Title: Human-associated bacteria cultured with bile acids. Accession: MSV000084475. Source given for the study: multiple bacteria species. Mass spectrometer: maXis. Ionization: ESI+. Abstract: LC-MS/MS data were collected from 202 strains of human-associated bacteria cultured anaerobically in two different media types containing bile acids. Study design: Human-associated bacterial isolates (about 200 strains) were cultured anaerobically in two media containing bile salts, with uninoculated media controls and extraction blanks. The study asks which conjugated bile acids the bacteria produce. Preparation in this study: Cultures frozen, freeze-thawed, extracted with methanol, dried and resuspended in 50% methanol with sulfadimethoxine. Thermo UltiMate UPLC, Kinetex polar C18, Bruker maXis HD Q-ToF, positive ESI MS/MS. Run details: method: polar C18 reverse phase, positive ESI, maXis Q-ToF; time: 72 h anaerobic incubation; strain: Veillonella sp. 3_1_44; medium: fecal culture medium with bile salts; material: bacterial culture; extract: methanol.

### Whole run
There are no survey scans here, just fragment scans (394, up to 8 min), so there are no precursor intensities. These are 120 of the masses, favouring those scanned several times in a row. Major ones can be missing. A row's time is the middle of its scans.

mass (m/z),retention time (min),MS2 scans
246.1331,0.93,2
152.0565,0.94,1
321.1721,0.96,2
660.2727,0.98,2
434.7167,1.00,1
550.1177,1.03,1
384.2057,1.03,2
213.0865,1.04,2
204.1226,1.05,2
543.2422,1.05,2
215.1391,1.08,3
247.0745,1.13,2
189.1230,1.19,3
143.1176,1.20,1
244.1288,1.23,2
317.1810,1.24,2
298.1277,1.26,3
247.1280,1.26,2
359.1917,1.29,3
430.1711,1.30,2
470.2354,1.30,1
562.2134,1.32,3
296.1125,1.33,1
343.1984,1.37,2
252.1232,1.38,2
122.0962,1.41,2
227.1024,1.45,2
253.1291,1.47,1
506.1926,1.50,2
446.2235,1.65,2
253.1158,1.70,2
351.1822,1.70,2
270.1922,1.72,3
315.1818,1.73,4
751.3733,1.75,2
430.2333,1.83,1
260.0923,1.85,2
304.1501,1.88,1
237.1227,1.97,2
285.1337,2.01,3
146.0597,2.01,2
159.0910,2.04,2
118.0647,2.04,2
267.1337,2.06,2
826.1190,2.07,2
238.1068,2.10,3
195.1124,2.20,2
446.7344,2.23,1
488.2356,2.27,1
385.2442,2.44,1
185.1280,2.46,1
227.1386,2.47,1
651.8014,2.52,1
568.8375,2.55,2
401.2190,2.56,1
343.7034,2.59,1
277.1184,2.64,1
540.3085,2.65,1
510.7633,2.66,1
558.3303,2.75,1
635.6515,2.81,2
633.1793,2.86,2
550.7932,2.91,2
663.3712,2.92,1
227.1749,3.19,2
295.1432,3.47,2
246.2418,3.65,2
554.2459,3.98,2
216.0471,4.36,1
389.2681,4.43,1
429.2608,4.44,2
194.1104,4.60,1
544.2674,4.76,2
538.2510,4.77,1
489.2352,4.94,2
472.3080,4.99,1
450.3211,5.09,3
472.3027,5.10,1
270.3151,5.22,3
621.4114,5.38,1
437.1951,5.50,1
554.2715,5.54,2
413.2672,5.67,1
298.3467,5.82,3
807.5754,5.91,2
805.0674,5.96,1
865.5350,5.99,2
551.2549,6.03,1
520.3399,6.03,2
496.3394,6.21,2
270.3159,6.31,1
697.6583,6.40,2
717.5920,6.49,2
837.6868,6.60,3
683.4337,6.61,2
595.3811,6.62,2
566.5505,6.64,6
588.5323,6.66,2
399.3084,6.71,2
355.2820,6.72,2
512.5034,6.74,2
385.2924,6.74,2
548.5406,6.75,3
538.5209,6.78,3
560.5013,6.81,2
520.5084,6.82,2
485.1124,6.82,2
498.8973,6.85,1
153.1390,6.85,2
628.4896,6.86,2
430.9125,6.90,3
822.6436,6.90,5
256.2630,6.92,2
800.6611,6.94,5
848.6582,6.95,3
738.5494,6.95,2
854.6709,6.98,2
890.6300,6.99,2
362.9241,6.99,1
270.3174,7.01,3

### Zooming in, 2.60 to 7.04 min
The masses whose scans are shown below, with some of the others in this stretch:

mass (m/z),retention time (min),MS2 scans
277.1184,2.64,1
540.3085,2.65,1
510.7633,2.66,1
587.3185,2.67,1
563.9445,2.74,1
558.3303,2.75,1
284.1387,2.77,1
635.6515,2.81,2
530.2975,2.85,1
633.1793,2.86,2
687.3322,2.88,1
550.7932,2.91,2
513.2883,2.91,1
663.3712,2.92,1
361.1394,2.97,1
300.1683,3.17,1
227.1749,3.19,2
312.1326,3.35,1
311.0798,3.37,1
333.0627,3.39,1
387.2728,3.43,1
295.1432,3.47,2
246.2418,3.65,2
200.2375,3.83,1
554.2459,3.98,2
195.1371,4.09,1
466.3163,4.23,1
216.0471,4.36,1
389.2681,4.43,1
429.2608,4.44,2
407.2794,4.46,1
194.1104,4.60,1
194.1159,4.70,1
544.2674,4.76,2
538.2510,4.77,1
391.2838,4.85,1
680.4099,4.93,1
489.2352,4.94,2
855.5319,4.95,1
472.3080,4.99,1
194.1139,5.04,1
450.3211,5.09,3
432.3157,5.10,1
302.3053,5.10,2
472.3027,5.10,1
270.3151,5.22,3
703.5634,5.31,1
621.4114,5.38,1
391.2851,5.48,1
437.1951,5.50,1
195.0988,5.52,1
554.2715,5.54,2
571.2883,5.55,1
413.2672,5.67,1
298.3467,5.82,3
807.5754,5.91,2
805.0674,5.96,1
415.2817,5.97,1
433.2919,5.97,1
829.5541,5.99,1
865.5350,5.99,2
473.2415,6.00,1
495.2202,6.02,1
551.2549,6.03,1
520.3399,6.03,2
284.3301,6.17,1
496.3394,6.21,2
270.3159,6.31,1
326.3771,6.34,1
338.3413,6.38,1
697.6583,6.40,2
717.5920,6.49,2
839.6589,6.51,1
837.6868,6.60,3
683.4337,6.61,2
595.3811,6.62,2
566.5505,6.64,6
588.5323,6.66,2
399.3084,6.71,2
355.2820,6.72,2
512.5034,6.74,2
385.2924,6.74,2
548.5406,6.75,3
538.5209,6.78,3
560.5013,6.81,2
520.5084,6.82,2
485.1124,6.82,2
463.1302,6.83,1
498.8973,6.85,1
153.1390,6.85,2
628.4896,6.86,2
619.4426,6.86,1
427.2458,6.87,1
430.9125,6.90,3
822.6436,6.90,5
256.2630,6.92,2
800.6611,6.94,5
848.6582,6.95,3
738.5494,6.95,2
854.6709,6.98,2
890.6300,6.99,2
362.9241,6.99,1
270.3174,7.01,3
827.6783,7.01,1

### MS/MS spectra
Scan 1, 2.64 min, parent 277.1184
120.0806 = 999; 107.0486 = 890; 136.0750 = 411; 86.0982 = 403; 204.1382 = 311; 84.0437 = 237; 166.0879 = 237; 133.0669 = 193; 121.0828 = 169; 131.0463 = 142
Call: Ion C14H17N2O4+, likely [M+H]+ of C14H16N2O4; structure open. Likely class: Carboxylic acids and derivatives.
Possible structures for C14H18N2O5 [M+H-H2O]+ (probability): Glutamylphenylalanine, NC(CCC(=O)NC(Cc1ccccc1)C(=O)O)C(=O)O: 0.11; none of these: 0.89
Peaks: m/z 136.0750 C8H10NO+; m/z 120.0806 C8H10N+; m/z 107.0486 C7H7O+; m/z 84.0437 C4H6NO+

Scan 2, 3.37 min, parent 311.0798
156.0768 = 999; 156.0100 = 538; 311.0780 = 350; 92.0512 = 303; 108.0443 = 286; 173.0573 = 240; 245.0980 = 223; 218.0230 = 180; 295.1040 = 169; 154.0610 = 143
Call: Likely Sulfadimethoxine, COc1cc(NS(=O)(=O)c2ccc(N)cc2)nc(OC)n1 (C12H14N4O4S, [M+H]+). Likely class: Benzene and substituted derivatives.
Possible structures for C12H14N4O4S [M+H]+ (probability): Sulfadimethoxine, COc1cc(NS(=O)(=O)c2ccc(N)cc2)nc(OC)n1: 0.75; sulphamoprine, COc1cc(OC)nc(NS(=O)(=O)c2ccc(N)cc2)n1: 0.09; Sulfadoxine, COc1ncnc(NS(=O)(=O)c2ccc(N)cc2)c1OC: 0.05; none of these: 0.11
Peaks: m/z 311.0780 C12H15N4O4S+ (precursor); m/z 218.0230 C6H8N3O4S+ (*S(=O)(=O)Nc1cc(OC)nc(OC)n1); m/z 173.0573 C9H7N3O+•; m/z 156.0768 C6H10N3O2+ (*Nc1cc(OC)nc(OC)n1); m/z 156.0100 C6H6NO2S+ (*S(=O)(=O)c1ccc(N)cc1); m/z 154.0610 C6H8N3O2+ (*Nc1cc(OC)nc(OC)n1); m/z 108.0443 C6H6NO+

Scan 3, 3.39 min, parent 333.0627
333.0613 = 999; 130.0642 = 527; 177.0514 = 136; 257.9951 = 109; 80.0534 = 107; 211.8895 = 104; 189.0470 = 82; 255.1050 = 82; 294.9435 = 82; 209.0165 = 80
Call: Elutes with scan 2, and the two masses fit one molecule, C12H14N4O4S, as [M+H]+ there and [M+Na]+ here. So this ion is probably C12H14N4NaO4S+.

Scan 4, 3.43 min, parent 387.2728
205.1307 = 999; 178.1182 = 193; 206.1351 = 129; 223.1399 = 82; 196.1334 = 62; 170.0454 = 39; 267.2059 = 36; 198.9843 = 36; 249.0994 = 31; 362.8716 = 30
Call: Ion formula C20H36N4NaO2+; adduct and structure open.
Peaks: m/z 223.1399 C10H20N2NaO2+; m/z 205.1307 C10H18N2NaO+; m/z 196.1334 C11H18NO2+

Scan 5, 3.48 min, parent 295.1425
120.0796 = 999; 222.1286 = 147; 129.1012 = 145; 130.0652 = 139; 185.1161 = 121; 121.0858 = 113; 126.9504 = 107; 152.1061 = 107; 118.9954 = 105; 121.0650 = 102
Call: Ion C18H19N2O2+, likely [M+H]+ of C18H18N2O2; structure open. This scan alone may not settle the call.
Peaks: m/z 152.1061 C9H14NO+; m/z 130.0652 C9H8N+; m/z 129.1012 C6H13N2O+; m/z 121.0650 C8H9O+; m/z 120.0796 C8H10N+

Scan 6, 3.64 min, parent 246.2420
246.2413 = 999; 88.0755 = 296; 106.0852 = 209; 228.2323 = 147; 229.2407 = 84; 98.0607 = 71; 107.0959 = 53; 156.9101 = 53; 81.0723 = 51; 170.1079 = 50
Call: Ion formula probably C14H32NO2+.

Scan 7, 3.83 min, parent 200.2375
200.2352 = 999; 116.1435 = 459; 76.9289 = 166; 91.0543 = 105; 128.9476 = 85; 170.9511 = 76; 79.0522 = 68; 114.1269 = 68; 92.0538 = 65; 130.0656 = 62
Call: Ion formula probably C13H30N+.

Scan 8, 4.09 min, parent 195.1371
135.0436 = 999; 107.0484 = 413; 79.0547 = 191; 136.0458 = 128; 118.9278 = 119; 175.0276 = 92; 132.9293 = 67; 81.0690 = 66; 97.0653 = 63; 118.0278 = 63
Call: Ion formula C12H19O2+; adduct and structure open. This scan alone may not settle the call. Some main peaks are unassigned, so the spectrum may be mixed.

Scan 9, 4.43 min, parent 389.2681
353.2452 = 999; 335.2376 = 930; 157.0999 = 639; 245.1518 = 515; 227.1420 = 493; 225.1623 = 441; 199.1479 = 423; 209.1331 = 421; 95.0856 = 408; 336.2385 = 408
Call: [M+H-H2O]+ of C24H38O5; best candidate, uncertain: 7-Ketodeoxycholic acid, CC(CCC(=O)O)C1CCC2C3C(=O)CC4CC(O)CCC4(C)C3CC(O)C12C. Likely class: Steroids and steroid derivatives.
Possible structures (probability): 7-Ketodeoxycholic acid, CC(CCC(=O)O)C1CCC2C3C(=O)CC4CC(O)CCC4(C)C3CC(O)C12C as [M+H-H2O]+: 0.70; 9(11),(5beta)-Cholenic acid-3alpha-ol-12-one, CC(CCC(=O)O)C1CCC2C3CCC4CC(O)CCC4(C)C3=CC(=O)C12C as [M+H]+: 0.04; none of these: 0.26
Peaks: m/z 353.2452 C24H33O2+; m/z 335.2376 C24H31O+; m/z 245.1518 C16H21O2+; m/z 227.1420 C16H19O+; m/z 225.1623 C17H21+; m/z 199.1479 C15H19+; m/z 157.0999 C12H13+; m/z 95.0856 C7H11+

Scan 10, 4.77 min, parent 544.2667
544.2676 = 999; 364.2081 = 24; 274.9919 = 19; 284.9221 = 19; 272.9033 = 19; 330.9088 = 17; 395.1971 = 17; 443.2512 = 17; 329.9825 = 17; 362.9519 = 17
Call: Ion formula probably C31H39NNaO6+. This scan alone may not settle the call.

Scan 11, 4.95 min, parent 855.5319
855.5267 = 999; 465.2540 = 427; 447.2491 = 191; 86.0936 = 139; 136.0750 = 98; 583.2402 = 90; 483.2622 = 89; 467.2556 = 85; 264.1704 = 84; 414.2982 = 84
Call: No confident match or formula.

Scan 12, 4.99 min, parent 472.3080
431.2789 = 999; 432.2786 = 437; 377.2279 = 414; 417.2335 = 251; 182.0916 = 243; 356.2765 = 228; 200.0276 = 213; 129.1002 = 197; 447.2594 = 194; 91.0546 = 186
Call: By mass alone: 91.0546 C7H7+.

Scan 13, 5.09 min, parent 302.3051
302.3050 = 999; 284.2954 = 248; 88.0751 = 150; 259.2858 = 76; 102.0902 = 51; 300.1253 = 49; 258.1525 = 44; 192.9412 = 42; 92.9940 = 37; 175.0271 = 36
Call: Ion formula C18H40NO2+; adduct and structure open.

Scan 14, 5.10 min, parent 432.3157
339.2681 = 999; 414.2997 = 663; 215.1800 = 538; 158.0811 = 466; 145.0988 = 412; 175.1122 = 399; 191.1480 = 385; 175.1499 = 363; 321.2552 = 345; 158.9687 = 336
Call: By mass alone: 158.0811 C7H12NO3+.

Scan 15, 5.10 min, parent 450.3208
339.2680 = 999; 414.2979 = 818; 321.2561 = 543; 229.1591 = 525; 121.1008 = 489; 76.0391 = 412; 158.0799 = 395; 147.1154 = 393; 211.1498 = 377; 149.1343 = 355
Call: Likely Glycoursodeoxycholic acid, CC(CCC(=O)NCC(=O)O)C1CCC2C3C(O)CC4CC(O)CCC4(C)C3CCC12C (C26H43NO5, [M+H]+). Likely class: Steroids and steroid derivatives.
Possible structures for C26H43NO5 [M+H]+ (probability): Glycoursodeoxycholic acid, CC(CCC(=O)NCC(=O)O)C1CCC2C3C(O)CC4CC(O)CCC4(C)C3CCC12C: 0.80; glycodeoxycholic acid, CC(CCC(=O)NCC(=O)O)C1CCC2C3CCC4CC(O)CCC4(C)C3CC(O)C12C: 0.03; none of these: 0.17
Peaks: m/z 414.2979 C26H40NO3+; m/z 339.2680 C24H35O+; m/z 321.2561 C24H33+; m/z 229.1591 C16H21O+; m/z 158.0799 C7H12NO3+ (*C(C)CCC(=O)NCC(=O)O); m/z 121.1008 C9H13+; m/z 76.0391 C2H6NO2+

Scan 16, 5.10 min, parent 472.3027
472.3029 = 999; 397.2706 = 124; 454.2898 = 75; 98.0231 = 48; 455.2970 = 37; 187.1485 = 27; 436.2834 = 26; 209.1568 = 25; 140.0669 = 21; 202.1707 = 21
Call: Comes out with scan 15, and together they fit one molecule, C26H43NO5, as [M+H]+ there and [M+Na]+ here. From this scan alone: [M+Na]+ of C26H43NO5; a weak lead is glycodeoxycholic acid, CC(CCC(=O)NCC(=O)O)C1CCC2C3CCC4CC(O)CCC4(C)C3CC(O)C12C or something close to it. Likely class: Steroids and steroid derivatives.
Possible structures for C26H43NO5 [M+Na]+ (probability): glycodeoxycholic acid, CC(CCC(=O)NCC(=O)O)C1CCC2C3CCC4CC(O)CCC4(C)C3CC(O)C12C: 0.38; CC(CCC(=O)O)C1CCC2C3CCC4CC(OC(=O)CN)CCC4(C)C3CC(O)C12C: 0.05; Glycohyodeoxycholic acid, CC(CCC(=O)NCC(=O)O)C1CCC2C3CC(O)C4CC(O)CCC4(C)C3CCC12C: 0.04; none of these: 0.53
Peaks: m/z 472.3029 C26H43NNaO5+ (precursor); m/z 455.2970 C26H42NNaO4+•; m/z 454.2898 C26H41NNaO4+; m/z 397.2706 C24H38NaO3+; m/z 202.1707 C15H22+•; m/z 187.1485 C14H19+; m/z 140.0669 C5H11NNaO2+; m/z 98.0231 C4H4NO2+

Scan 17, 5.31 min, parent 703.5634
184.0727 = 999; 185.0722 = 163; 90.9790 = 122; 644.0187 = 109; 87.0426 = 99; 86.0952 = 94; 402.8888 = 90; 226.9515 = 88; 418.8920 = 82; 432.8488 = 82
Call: By mass alone: 86.0952 C5H12N+.

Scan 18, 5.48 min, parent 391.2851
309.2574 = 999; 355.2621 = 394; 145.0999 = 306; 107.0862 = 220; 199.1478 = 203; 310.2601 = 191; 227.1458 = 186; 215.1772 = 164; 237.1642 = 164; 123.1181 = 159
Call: Ion formula C24H39O4+; adduct and structure open.

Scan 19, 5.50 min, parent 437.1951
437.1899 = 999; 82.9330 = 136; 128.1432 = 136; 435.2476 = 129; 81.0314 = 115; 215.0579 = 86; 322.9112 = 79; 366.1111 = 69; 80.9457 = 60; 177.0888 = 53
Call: Ion formula probably C24H30NaO6+. This scan alone may not settle the call.

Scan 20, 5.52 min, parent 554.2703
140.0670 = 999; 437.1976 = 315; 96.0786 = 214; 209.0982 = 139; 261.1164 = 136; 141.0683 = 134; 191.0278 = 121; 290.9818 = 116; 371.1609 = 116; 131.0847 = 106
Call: By mass alone: 131.0847 C10H11+.

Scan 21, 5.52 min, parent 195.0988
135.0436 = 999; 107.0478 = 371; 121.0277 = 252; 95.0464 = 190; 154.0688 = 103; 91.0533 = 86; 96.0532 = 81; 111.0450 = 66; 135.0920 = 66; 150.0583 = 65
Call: Ion formula probably C9H16NaO3+. This scan alone may not settle the call. Some main peaks are unassigned, so the spectrum may be mixed.

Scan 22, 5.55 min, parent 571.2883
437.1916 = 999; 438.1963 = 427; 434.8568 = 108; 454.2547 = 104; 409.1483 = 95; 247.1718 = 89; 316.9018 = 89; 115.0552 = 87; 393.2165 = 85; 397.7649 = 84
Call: Ion formula probably C32H43O9+. This scan alone may not settle the call.

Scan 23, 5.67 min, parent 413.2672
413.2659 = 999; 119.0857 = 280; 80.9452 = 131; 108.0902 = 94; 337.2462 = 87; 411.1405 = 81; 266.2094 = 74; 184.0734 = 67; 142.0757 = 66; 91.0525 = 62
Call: Ion formula probably C24H38NaO4+. This scan alone may not settle the call.

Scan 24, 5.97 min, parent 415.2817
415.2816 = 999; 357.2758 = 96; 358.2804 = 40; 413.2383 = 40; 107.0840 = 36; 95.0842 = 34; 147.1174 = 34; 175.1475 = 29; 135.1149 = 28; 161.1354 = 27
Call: Ion C24H40NaO4+, likely [M+Na]+ of C24H40O4; structure open. Likely class: Steroids and steroid derivatives. This scan alone may not settle the call.
Peaks: m/z 415.2816 C24H40NaO4+ (precursor); m/z 175.1475 C13H19+

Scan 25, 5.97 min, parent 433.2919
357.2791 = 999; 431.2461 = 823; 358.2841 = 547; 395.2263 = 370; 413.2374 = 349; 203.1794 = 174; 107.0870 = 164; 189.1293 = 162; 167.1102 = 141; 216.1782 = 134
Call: Ion formula probably C24H42NaO5+. Another ion of the same compound would help confirm this.

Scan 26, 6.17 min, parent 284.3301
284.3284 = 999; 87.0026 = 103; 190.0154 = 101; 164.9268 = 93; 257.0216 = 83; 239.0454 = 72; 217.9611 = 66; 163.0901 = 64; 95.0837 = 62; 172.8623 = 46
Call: Ion formula probably C19H42N+. This scan alone may not settle the call.

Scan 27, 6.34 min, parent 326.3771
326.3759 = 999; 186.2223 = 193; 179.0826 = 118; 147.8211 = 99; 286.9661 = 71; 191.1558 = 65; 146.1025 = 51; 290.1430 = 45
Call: Ion formula probably C22H48N+. This scan alone may not settle the call.

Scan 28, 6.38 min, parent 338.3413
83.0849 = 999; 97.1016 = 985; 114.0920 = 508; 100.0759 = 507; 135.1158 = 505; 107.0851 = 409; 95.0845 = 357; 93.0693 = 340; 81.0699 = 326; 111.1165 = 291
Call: Ion C22H44NO+, likely [M+H]+ of C22H43NO; structure open. Likely class: Fatty Acyls.
Peaks: m/z 135.1158 C10H15+; m/z 114.0920 C6H12NO+; m/z 111.1165 C8H15+; m/z 107.0851 C8H11+; m/z 100.0759 C5H10NO+; m/z 97.1016 C7H13+; m/z 95.0845 C7H11+; m/z 93.0693 C7H9+; m/z 83.0849 C6H11+; m/z 81.0699 C6H9+

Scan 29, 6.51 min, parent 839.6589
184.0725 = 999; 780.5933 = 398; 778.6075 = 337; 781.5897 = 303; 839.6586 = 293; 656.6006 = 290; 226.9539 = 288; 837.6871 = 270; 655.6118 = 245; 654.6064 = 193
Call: Ion formula probably C46H93N2NaO7P+.
Peaks: m/z 839.6586 C46H93N2NaO7P+ (precursor); m/z 778.6075 C44H86NNaO6P+

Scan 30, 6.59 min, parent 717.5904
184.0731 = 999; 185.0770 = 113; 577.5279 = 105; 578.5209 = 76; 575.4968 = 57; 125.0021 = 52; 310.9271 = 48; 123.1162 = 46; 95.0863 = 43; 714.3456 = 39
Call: sphingomyelin; SM 35:1;O2; C40H81N2O6P; [M+H]+.
Peaks: m/z 184.0731 C5H15NO4P+; m/z 123.1162 C9H15+

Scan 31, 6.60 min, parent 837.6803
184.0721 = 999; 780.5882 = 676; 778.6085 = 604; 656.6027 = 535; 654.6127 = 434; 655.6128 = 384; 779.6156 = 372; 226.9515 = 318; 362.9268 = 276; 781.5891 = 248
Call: Ion formula probably C47H95N2NaO6P+.
Peaks: m/z 778.6085 C44H86NNaO6P+

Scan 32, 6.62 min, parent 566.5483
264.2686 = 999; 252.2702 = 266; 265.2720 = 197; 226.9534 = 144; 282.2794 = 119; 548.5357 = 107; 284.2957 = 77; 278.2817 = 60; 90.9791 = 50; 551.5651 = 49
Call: Level 3: Cer 18:1;O2/18:0 | C36H71NO3 | [M+H]+.
Peaks: m/z 548.5357 C36H70NO2+; m/z 282.2794 C18H36NO+; m/z 278.2817 C19H36N+; m/z 264.2686 C18H34N+

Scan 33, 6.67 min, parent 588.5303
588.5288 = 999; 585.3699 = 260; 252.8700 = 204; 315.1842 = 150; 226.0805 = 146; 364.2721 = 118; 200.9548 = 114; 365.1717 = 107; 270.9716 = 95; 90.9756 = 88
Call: Appears at about the same time as scan 32, and the two masses fit one molecule, C36H71NO3, as [M+H]+ there and [M+Na]+ here. So this ion is probably C36H71NNaO3+.

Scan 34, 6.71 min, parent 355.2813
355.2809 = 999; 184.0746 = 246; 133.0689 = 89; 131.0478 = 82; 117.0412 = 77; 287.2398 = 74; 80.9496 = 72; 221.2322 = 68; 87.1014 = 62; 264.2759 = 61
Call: Not annotated.

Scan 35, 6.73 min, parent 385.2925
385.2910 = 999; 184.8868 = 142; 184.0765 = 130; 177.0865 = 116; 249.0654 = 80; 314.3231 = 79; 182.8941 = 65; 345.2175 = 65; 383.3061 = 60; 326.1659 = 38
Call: Reads as siloxane background ion. This scan alone may not settle the call.

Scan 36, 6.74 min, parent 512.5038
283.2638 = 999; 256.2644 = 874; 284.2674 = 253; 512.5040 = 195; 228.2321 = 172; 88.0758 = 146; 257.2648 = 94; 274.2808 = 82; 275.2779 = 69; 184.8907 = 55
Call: Ion formula C32H66NO3+; adduct and structure open. This scan alone may not settle the call.
Peaks: m/z 512.5040 C32H66NO3+ (precursor); m/z 283.2638 C18H35O2+; m/z 228.2321 C14H30NO+; m/z 88.0758 C4H10NO+

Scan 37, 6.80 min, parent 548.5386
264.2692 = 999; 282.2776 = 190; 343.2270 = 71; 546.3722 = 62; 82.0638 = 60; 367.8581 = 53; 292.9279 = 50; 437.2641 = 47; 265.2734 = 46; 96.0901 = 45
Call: Fragments are those of a ceramide. Mass fits Cer 18:1;O2/18:0, C36H71NO3, as [M+H-H2O]+.
Peaks: m/z 282.2776 C18H36NO+; m/z 264.2692 C18H34N+

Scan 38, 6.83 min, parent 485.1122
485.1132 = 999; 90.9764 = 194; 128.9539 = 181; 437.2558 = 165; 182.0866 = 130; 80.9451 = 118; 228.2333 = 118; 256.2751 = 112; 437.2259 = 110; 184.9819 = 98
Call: Ion formula probably C23H21F3N2NaO3S+. Another ion of the same compound would help confirm this.

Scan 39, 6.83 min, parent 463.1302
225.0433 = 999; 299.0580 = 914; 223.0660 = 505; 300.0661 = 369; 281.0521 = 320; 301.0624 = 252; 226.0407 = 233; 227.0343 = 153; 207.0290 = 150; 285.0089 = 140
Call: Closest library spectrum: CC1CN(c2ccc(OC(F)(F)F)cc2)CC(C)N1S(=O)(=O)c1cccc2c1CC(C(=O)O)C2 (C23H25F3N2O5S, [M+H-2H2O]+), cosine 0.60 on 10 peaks; too weak to name it.

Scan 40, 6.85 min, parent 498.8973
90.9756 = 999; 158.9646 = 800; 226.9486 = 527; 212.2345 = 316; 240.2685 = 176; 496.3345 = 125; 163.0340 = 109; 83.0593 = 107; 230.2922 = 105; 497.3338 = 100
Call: Reads as salt cluster ion. This scan alone may not settle the call.

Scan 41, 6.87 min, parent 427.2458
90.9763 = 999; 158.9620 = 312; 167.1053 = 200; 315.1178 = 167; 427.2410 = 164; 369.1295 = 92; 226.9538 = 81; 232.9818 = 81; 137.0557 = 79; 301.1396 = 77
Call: Ion formula probably C24H36NaO5+. This scan alone may not settle the call. Some main peaks are unassigned, so the spectrum may be mixed.

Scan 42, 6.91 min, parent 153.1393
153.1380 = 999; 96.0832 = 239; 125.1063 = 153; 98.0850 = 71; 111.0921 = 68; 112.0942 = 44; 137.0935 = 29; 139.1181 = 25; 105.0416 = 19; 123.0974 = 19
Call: Ion formula C9H17N2+; adduct and structure open. This scan alone may not settle the call.

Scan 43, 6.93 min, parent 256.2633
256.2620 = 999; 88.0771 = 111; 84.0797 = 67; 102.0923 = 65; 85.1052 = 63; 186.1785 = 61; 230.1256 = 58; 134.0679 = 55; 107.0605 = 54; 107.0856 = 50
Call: Ion C16H34NO+, likely [M+H]+ of C16H33NO; structure open.

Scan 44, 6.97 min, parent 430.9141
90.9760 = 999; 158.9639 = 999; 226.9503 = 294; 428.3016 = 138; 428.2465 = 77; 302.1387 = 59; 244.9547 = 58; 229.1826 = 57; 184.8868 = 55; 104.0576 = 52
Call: Reads as salt cluster ion.

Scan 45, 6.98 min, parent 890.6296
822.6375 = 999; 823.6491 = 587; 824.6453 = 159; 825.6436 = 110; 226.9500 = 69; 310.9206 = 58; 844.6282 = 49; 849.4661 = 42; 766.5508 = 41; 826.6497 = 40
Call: Ion formula probably C49H90NNaO9P+. Another ion of the same compound would help confirm this.
Peaks: m/z 766.5508 C47H77NO5P+

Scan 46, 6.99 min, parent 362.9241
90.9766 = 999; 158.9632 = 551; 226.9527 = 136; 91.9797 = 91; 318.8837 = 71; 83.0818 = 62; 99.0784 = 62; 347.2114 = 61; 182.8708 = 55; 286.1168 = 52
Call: Reads as salt cluster ion.

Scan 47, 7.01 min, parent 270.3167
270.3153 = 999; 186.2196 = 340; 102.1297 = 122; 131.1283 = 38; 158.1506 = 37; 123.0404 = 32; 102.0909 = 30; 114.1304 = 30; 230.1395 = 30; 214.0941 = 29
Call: Ion formula C18H40N+; adduct and structure open. This scan alone may not settle the call.

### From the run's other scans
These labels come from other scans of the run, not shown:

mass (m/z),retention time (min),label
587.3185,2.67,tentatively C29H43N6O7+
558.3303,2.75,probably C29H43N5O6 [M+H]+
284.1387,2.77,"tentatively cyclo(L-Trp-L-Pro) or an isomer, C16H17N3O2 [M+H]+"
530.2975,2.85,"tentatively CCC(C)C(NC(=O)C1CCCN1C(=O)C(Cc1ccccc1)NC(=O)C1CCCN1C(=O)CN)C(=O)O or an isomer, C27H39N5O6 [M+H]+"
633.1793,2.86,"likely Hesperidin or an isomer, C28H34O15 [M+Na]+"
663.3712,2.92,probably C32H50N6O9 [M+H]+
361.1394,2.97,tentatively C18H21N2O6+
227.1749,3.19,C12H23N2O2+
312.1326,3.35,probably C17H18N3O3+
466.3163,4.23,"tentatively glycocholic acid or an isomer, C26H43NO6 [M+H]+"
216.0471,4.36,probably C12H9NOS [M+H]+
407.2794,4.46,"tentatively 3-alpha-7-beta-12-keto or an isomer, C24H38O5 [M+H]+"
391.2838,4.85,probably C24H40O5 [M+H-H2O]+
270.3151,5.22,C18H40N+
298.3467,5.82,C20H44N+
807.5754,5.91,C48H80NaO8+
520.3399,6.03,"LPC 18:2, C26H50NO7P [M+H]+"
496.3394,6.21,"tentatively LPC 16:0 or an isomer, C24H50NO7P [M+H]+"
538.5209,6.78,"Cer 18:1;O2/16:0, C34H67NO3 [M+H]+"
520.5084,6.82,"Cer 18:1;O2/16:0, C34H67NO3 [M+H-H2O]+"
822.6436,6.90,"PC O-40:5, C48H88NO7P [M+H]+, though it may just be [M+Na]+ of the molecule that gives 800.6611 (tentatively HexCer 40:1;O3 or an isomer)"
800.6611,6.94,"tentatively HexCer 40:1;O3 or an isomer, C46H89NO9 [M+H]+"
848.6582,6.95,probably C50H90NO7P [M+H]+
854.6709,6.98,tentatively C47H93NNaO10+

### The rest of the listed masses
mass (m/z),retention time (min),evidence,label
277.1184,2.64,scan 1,probably C14H16N2O4 [M+H]+
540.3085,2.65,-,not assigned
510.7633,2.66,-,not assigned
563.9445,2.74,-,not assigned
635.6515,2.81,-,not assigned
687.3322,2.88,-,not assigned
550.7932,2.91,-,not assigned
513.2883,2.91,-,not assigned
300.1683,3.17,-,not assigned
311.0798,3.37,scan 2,"likely Sulfadimethoxine, C12H14N4O4S [M+H]+, often an added standard"
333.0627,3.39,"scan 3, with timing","probably [M+Na]+ of the molecule that gives 311.0798 (likely Sulfadimethoxine), often an added standard"
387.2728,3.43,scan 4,C20H36N4NaO2+
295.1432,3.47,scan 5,probably C18H18N2O2 [M+H]+
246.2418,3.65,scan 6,tentatively C14H32NO2+
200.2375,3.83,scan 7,tentatively C13H30N+
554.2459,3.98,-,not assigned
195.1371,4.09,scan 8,probably C12H19O2+ (the spectrum may be mixed)
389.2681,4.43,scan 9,"tentatively 7-Ketodeoxycholic acid, C24H38O5 [M+H-H2O]+"
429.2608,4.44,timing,probably [M+Na]+ of the molecule that gives 407.2794 (tentatively 3-alpha-7-beta-12-keto or an isomer)
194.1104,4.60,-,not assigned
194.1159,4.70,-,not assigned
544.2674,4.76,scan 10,tentatively C31H39NNaO6+
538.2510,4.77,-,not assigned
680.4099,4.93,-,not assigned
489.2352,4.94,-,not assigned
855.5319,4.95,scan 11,not assigned
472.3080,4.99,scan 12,not assigned
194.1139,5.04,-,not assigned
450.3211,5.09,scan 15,"likely Glycoursodeoxycholic acid, C26H43NO5 [M+H]+"
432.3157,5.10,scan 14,not assigned
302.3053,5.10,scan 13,probably C18H40NO2+
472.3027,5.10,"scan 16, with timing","tentatively glycodeoxycholic acid or an isomer, C26H43NO5 [M+Na]+, though it may just be [M+Na]+ of the molecule that gives 450.3211 (likely Glycoursodeoxycholic acid)"
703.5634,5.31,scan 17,not assigned
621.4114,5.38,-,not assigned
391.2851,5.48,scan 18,probably C24H39O4+
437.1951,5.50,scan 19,tentatively C24H30NaO6+
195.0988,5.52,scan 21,tentatively C9H16NaO3+ (the spectrum may be mixed)
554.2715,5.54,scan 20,not assigned
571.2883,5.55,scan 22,tentatively C32H43O9+
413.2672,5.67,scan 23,tentatively C24H38NaO4+
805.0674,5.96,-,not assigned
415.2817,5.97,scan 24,probably C24H40O4 [M+Na]+
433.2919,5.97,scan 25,tentatively C24H42NaO5+
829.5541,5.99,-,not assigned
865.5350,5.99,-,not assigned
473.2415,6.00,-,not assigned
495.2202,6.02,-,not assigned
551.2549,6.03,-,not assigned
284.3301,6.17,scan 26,tentatively C19H42N+
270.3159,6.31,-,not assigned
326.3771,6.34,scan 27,tentatively C22H48N+
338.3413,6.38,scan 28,probably C22H43NO [M+H]+
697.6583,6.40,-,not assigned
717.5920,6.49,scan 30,"SM 35:1;O2, C40H81N2O6P [M+H]+"
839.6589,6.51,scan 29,tentatively C46H93N2NaO7P+
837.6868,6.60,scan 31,tentatively C47H95N2NaO6P+
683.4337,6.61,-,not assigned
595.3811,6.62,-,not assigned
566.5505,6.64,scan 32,"Cer 18:1;O2/18:0, C36H71NO3 [M+H]+"
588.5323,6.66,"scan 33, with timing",probably [M+Na]+ of the molecule that gives 566.5505 (Cer 18:1;O2/18:0)
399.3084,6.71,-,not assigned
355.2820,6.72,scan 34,not assigned
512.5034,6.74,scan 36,probably C32H66NO3+
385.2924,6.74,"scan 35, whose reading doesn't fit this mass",not assigned
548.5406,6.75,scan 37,"Cer 18:1;O2/18:0, C36H71NO3 [M+H-H2O]+"
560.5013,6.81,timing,probably [M+Na]+ of the molecule that gives 538.5209 (Cer 18:1;O2/16:0)
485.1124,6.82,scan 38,tentatively C23H21F3N2NaO3S+
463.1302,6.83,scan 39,not assigned
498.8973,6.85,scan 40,probably a salt cluster ion
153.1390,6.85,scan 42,probably C9H17N2+
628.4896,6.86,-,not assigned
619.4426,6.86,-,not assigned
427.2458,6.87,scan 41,tentatively C24H36NaO5+ (the spectrum may be mixed)
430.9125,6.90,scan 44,probably a salt cluster ion
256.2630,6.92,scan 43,probably C16H33NO [M+H]+
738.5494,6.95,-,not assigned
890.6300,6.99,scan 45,tentatively C49H90NNaO9P+
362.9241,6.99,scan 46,probably a salt cluster ion
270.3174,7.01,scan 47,probably C18H40N+
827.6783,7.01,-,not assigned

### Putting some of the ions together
- At 3.37 min, 2 masses probably come from one molecule, likely Sulfadimethoxine (C12H14N4O4S), often an added standard: 311.0798 [M+H]+ and 333.0627 [M+Na]+.
- At 4.46 min, 2 masses probably come from one molecule, tentatively 3-alpha-7-beta-12-keto or an isomer (C24H38O5): 407.2794 [M+H]+ and 429.2608 [M+Na]+.
- At 6.64 min, 2 masses probably come from one molecule, Cer 18:1;O2/18:0 (C36H71NO3): 566.5505 [M+H]+ and 588.5323 [M+Na]+.
- At 6.78 min, 2 masses probably come from one molecule, Cer 18:1;O2/16:0 (C34H67NO3): 538.5209 [M+H]+ and 560.5013 [M+Na]+.